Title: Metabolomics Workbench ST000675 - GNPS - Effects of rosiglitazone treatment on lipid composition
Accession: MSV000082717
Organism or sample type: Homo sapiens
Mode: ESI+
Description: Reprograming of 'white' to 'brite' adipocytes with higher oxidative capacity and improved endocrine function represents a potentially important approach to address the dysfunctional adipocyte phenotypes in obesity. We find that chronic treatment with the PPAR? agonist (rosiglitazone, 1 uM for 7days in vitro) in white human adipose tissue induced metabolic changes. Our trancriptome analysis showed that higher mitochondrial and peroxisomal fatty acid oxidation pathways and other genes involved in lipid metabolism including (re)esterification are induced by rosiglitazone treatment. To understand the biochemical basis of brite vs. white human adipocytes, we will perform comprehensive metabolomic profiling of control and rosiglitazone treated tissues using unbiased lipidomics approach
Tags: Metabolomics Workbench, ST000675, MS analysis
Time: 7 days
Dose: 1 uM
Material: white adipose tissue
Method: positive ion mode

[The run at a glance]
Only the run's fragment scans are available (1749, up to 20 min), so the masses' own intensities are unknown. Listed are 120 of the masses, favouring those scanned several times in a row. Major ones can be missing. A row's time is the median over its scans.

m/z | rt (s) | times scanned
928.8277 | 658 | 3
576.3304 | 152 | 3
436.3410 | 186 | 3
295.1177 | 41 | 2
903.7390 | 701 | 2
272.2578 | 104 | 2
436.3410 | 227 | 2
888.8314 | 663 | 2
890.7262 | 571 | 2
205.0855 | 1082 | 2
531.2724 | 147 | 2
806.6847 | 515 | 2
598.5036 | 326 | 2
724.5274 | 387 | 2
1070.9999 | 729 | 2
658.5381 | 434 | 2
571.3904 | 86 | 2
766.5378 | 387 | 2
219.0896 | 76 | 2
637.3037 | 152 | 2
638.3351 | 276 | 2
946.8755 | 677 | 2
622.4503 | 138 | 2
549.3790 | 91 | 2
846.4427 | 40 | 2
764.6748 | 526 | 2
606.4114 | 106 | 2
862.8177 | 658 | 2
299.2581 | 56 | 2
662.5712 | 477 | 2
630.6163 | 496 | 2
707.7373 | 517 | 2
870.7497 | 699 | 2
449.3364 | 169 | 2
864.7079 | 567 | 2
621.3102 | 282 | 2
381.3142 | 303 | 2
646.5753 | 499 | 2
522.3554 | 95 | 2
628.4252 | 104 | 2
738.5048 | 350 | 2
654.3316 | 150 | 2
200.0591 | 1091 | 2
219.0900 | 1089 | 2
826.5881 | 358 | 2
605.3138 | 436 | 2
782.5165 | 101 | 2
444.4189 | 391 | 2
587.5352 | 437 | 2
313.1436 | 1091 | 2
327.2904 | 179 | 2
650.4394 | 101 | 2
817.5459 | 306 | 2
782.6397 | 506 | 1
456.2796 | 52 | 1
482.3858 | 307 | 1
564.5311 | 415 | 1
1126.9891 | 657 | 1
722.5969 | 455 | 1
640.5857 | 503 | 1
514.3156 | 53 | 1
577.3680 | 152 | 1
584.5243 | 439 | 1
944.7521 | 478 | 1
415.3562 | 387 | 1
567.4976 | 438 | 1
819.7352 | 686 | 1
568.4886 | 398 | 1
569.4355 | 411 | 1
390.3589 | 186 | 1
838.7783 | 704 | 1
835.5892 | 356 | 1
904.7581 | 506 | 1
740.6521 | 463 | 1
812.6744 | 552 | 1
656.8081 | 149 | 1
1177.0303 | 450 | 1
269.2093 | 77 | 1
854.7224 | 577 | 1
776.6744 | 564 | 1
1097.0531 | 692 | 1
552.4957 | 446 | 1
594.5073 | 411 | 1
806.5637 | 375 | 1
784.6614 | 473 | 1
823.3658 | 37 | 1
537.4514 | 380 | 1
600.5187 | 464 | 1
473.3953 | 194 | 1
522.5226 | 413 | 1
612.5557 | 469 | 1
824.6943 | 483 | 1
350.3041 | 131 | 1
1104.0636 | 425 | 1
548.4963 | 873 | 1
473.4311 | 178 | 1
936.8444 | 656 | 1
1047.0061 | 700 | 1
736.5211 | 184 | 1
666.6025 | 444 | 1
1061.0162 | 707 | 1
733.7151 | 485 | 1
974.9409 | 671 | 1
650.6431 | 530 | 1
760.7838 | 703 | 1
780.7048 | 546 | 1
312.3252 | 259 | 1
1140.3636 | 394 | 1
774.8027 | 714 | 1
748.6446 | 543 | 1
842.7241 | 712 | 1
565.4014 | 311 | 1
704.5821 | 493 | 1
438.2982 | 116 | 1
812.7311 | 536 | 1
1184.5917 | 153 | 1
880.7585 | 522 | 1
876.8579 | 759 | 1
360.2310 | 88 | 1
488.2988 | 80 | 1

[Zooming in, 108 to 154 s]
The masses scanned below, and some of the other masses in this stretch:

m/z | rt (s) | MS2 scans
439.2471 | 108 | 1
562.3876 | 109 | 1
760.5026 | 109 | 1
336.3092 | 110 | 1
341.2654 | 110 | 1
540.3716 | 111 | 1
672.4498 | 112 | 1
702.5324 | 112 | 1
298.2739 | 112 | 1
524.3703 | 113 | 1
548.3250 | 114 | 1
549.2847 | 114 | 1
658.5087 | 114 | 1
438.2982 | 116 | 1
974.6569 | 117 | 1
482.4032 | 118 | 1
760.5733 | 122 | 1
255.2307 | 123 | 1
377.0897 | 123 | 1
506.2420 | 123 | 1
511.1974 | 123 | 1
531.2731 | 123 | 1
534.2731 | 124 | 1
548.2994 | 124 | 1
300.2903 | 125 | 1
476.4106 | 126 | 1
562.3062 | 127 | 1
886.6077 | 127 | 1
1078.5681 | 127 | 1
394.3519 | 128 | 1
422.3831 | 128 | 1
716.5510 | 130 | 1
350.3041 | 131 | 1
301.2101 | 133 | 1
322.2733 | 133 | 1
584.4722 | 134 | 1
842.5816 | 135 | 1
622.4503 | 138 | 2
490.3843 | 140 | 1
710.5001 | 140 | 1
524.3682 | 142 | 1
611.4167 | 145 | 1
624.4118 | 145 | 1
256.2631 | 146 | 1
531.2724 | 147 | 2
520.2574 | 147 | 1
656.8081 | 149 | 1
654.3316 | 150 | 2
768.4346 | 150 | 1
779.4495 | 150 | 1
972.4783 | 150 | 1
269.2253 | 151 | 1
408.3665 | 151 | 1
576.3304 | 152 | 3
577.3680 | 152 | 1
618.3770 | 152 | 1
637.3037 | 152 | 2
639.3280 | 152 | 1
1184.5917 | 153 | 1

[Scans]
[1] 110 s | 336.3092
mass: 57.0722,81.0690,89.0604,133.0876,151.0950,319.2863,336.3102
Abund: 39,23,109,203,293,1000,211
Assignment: [M+NH4]+ of C18H38O4; a weak lead is Triethylene Glycol Monododecyl Ether, CCCCCCCCCCCCOCCOCCOCCO or something close to it.
Fragment ions:
  319.2863: C18H39O4+ (NH3 lost)
  336.3102: C18H42NO4+ precursor

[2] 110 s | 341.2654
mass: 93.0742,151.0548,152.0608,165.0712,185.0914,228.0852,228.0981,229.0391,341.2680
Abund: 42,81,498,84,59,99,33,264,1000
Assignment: Appears at about the same time as scan 1, and the two masses fit one molecule, C18H38O4, as [M+NH4]+ there and [M+Na]+ here. So this ion is probably C18H38NaO4+.

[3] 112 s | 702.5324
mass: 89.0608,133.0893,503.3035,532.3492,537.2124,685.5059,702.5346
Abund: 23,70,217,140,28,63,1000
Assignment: Tentative composition C35H76NO12+.
Fragment ions:
  89.0608: C4H9O2+
  503.3035: C22H47O12+
  685.5059: C35H73O12+ (NH3 lost)
  702.5346: C35H76NO12+ precursor

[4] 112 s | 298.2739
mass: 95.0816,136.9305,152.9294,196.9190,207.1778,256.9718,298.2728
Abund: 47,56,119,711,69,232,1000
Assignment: Tentative composition C18H36NO2+.

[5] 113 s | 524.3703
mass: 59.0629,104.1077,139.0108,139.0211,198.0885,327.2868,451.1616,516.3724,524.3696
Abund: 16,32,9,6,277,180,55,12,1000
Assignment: Tentative composition C26H55NO7P+. This scan alone may not settle the call.
Fragment ions:
  104.1077: C5H14NO+
  198.0885: C6H17NO4P+
  524.3696: C26H55NO7P+ precursor

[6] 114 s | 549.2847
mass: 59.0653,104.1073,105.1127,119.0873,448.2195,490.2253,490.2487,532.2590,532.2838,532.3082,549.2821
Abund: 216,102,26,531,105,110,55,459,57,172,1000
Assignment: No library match. No formula scored well. Mass differences fit NH3 to 532.2590. Fragments with one fitting formula: 104.1073 C5H14NO+.

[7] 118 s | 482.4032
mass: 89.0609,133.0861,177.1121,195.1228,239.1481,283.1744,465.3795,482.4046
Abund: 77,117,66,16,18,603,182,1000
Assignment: Ion C25H56NO7+, likely [M+NH4]+ of C25H52O7; structure open.
Chance of each structure for C25H52O7 [M+NH4]+:
  0.22 CCCCCCCCCCCCCOCCOCCOCCOCCOCCOCCO
  0.10 CCCCCCCCCCCC(C)OCCOCCOCCOCCOCCOCCO (in silico)
  0.68 not listed
Fragment ions:
  283.1744: C12H27O7+
  465.3795: C25H53O7+ (NH3 lost)
  482.4046: C25H56NO7+ precursor

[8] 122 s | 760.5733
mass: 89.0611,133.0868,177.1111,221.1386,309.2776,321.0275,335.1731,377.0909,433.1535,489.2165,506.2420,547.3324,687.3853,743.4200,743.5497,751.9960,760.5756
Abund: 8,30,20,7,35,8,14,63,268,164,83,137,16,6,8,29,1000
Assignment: Tentative composition C38H82NO13+.

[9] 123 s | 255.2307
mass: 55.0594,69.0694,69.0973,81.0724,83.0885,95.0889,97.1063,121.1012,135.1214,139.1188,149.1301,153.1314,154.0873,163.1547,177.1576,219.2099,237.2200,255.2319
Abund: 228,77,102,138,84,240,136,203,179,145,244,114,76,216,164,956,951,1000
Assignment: Ion C16H31O2+, likely [M+H]+ of C16H30O2; structure open.
Fragment ions:
  69.0694: C5H9+
  121.1012: C9H13+
  219.2099: C16H27+ (2 H2O lost)
  237.2200: C16H29O+ (H2O lost)
  255.2319: C16H31O2+ precursor

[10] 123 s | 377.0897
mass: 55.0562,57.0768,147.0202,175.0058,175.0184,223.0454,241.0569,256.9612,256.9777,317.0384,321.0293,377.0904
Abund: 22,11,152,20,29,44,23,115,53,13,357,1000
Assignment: Reads as iron adduct ion (FeC17H23NO5+).

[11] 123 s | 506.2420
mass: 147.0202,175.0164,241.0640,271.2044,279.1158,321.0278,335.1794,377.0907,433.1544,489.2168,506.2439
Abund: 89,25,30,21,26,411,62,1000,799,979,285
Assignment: Ion C23H42NO7P2+, likely [M+NH4]+ of C23H38O7P2; structure open.
Chance of each structure for C23H38O7P2 [M+NH4]+:
  0.18 CC(C)(C)c1cc(C(C)(C)C)c(OP2OCC3(CO2)COP(=O)(O)OC3)c(C(C)(C)C)c1 (in silico)
  0.82 not listed
Fragment ions:
  147.0202: C5H8O3P+
  321.0278: C11H15O7P2+
  377.0907: C15H23O7P2+
  433.1544: C19H31O7P2+ (C4H11N lost)
  489.2168: C23H39O7P2+ (NH3 lost)
  506.2439: C23H42NO7P2+ precursor

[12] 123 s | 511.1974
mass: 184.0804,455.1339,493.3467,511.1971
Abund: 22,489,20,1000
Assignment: Elutes with scan 11, and the two masses fit one molecule, C23H38O7P2, as [M+NH4]+ there and [M+Na]+ here. That would make the ion C23H38NaO7P2+.
Fragment ions:
  455.1339: C19H30NaO7P2+ (C4H8 lost)
  511.1971: C23H38NaO7P2+ precursor

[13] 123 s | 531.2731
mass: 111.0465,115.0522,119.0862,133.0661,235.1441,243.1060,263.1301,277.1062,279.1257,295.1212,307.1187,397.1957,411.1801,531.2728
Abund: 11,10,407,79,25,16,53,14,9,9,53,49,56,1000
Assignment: Tentative composition C33H39O6+. Another ion of the same compound would help confirm this.
Fragment ions:
  119.0862: C9H11+
  307.1187: C16H19O6+
  397.1957: C31H25+
  411.1801: C24H27O6+
  531.2728: C33H39O6+ precursor

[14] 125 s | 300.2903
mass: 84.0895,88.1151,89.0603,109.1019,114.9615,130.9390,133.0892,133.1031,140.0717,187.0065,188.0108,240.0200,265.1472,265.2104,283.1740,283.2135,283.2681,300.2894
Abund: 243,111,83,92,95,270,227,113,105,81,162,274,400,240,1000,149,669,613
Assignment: Ion formula C18H38NO2+; adduct and structure open. This scan alone may not settle the call. Some main peaks are unassigned, so the spectrum may be mixed.

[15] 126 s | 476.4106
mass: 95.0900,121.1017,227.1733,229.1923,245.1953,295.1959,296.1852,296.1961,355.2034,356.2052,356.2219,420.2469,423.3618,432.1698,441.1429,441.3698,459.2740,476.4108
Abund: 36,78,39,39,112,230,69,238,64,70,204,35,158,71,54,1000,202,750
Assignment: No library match. Ranked ion formulas (unconfirmed): C30H54NO3+, score 0.08. Fragments with one fitting formula: 121.1017 C9H13+.

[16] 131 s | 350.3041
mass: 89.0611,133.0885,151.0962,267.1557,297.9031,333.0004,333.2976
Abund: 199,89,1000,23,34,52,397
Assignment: Tentative composition C22H40NO2+. The call may need more than this one scan. Some main peaks are unassigned, so the spectrum may be mixed.

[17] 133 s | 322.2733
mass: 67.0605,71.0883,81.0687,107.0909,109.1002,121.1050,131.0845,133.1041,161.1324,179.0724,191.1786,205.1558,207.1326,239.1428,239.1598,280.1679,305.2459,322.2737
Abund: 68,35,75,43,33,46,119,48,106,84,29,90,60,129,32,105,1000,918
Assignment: Ion formula C20H36NO2+; adduct and structure open.
Fragment ions:
  81.0687: C6H9+
  131.0845: C10H11+
  161.1324: C12H17+
  305.2459: C20H33O2+ (NH3 lost)
  322.2737: C20H36NO2+ precursor

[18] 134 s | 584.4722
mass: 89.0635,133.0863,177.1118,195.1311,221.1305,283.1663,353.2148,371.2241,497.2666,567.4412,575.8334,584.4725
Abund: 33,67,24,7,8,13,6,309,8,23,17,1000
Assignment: Tentative composition C30H66NO9+. This scan alone may not settle the call.

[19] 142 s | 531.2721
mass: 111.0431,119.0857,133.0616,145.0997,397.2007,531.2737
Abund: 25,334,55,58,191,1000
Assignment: Tentative composition C33H39O6+. Another ion of the same compound would help confirm this.
Fragment ions:
  111.0431: C6H7O2+
  119.0857: C9H11+
  397.2007: C24H29O5+
  531.2737: C33H39O6+ precursor

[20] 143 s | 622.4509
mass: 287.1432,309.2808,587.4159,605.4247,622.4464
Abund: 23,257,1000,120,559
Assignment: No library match. Ranked ion formulas (unconfirmed): C32H64NO10+, score 0.57. Top candidate: [M+NH4]+ of C32H60O10. Assuming C32H64NO10+: assigned product ions: 605.4247 C32H61O10+, 587.4159 C32H59O9+, 309.2808 C20H37O2+. Mass differences fit NH3 to 605.4247, H2O + NH3 to 587.4159.

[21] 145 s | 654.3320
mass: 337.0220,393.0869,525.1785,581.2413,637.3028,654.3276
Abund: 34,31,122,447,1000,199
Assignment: [M+NH4]+ of C33H50O8P2; best candidate, uncertain: CC(C)(C)c1ccc(OP2(=O)OCC3(CO2)COP(=O)(Oc2ccc(C(C)(C)C)cc2C(C)(C)C)OC3)c(C(C)(C)C)c1.
Chance of each structure for C33H50O8P2 [M+NH4]+:
  0.63 CC(C)(C)c1ccc(OP2(=O)OCC3(CO2)COP(=O)(Oc2ccc(C(C)(C)C)cc2C(C)(C)C)OC3)c(C(C)(C)C)c1
  0.37 not listed
Fragment ions:
  525.1785: C25H35O8P2+
  581.2413: C29H43O8P2+ (C4H11N lost)
  637.3028: C33H51O8P2+ (NH3 lost)
  654.3276: C33H54NO8P2+ precursor

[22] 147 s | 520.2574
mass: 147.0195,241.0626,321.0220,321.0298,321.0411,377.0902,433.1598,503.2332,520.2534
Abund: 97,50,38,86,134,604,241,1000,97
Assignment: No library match. Ranked ion formulas (unconfirmed): C33H34N3O3+, score 0.46. Mass differences fit NH3 to 503.2332.

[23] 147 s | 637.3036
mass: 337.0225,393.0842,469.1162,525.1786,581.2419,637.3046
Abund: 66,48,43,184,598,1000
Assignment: Elutes with scan 21, and the two masses fit one molecule, C33H50O8P2, as [M+NH4]+ there and [M+H]+ here. So this ion is probably C33H51O8P2+.
Fragment ions:
  393.0842: C15H23O8P2+
  469.1162: C21H27O8P2+
  525.1786: C25H35O8P2+
  581.2419: C29H43O8P2+ (C4H8 lost)
  637.3046: C33H51O8P2+ precursor

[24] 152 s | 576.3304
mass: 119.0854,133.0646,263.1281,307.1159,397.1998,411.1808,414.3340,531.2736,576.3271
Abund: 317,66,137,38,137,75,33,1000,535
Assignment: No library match. Ranked ion formulas (unconfirmed): C35H46NO6+, score 0.24. Mass differences fit C2H7N to 531.2736. Fragments with one fitting formula: 119.0854 C9H11+.

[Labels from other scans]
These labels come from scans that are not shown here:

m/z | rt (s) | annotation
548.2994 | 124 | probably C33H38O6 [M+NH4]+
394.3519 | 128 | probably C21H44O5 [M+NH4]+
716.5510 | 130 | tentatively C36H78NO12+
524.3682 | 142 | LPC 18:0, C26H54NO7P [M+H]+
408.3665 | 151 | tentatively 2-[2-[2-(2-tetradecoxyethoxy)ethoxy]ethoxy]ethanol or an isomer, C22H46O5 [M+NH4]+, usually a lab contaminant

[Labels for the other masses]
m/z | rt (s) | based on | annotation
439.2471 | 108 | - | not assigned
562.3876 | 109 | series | probably a PEG-type polymer or detergent, in a series 44.026 Da apart in neutral mass
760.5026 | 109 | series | probably a PEG-type polymer or detergent, in a series 44.026 Da apart in neutral mass
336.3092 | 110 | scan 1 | tentatively Triethylene Glycol Monododecyl Ether or an isomer, C18H38O4 [M+NH4]+, usually a lab contaminant
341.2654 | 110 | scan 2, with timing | probably [M+Na]+ of the molecule that gives 336.3092 (tentatively Triethylene Glycol Monododecyl Ether or an isomer), usually a lab contaminant
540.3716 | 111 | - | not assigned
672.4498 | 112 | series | probably a PEG-type polymer or detergent, in a series 44.026 Da apart in neutral mass
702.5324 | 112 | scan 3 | tentatively C35H76NO12+
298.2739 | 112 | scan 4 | tentatively C18H36NO2+
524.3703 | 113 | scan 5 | tentatively C26H55NO7P+
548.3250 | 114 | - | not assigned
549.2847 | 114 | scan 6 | not assigned
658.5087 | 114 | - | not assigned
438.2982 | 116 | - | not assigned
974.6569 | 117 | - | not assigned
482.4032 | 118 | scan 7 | probably C25H52O7 [M+NH4]+
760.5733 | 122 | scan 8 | tentatively C38H82NO13+
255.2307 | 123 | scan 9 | probably C16H30O2 [M+H]+
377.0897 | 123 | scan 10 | probably an iron adduct ion
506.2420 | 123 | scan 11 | probably C23H38O7P2 [M+NH4]+
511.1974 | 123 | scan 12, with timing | probably [M+Na]+ of the molecule that gives 506.2420 (C23H38O7P2)
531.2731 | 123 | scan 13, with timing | probably [M+H]+ of the molecule that gives 548.2994 (C33H38O6)
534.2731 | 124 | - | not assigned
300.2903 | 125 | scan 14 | probably C18H38NO2+ (the spectrum may be mixed)
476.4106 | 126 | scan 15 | not assigned
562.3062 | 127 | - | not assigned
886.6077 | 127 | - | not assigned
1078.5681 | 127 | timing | probably [2M+NH4]+ of the molecule that gives 548.2994 (C33H38O6)
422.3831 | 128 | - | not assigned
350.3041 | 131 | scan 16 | tentatively C22H40NO2+ (the spectrum may be mixed)
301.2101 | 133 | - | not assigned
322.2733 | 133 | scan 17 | C20H36NO2+
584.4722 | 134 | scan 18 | tentatively C30H66NO9+
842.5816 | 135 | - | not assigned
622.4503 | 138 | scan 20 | not assigned
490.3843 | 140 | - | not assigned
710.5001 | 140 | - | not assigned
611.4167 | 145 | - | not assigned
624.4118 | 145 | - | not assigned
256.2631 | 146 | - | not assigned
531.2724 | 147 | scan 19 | tentatively C33H39O6+
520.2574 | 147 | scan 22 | not assigned
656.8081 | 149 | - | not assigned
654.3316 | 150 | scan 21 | tentatively CC(C)(C)c1ccc(OP2(=O)OCC3(CO2)COP(=O)(Oc2ccc(C(C)(C)C)cc2C(C)(C)C)OC3)c(C(C)(C)C)c1, C33H50O8P2 [M+NH4]+, usually a lab contaminant
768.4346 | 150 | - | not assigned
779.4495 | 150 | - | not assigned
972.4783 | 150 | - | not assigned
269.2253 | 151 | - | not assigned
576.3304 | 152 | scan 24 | not assigned
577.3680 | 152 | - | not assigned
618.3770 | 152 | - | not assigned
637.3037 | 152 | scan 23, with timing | probably [M+H]+ of the molecule that gives 654.3316 (C33H50O8P2), usually a lab contaminant
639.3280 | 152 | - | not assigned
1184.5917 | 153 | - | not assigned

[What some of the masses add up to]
- At 110 s, 2 masses probably come from one molecule, tentatively Triethylene Glycol Monododecyl Ether or an isomer (C18H38O4), usually a lab contaminant: 336.3092 [M+NH4]+ and 341.2654 [M+Na]+.
- At 123 s, 2 masses probably come from one molecule, C23H38O7P2: 506.2420 [M+NH4]+ and 511.1974 [M+Na]+.
- At 124 s, 3 masses probably come from one molecule, C33H38O6: 548.2994 [M+NH4]+, 531.2731 [M+H]+ and 1078.5681 [2M+NH4]+.
- At 150 s, 2 masses probably come from one molecule, tentatively CC(C)(C)c1ccc(OP2(=O)OCC3(CO2)COP(=O)(Oc2ccc(C(C)(C)C)cc2C(C)(C)C)OC3)c(C(C)(C)C)c1 (C33H50O8P2), usually a lab contaminant: 654.3316 [M+NH4]+ and 637.3037 [M+H]+.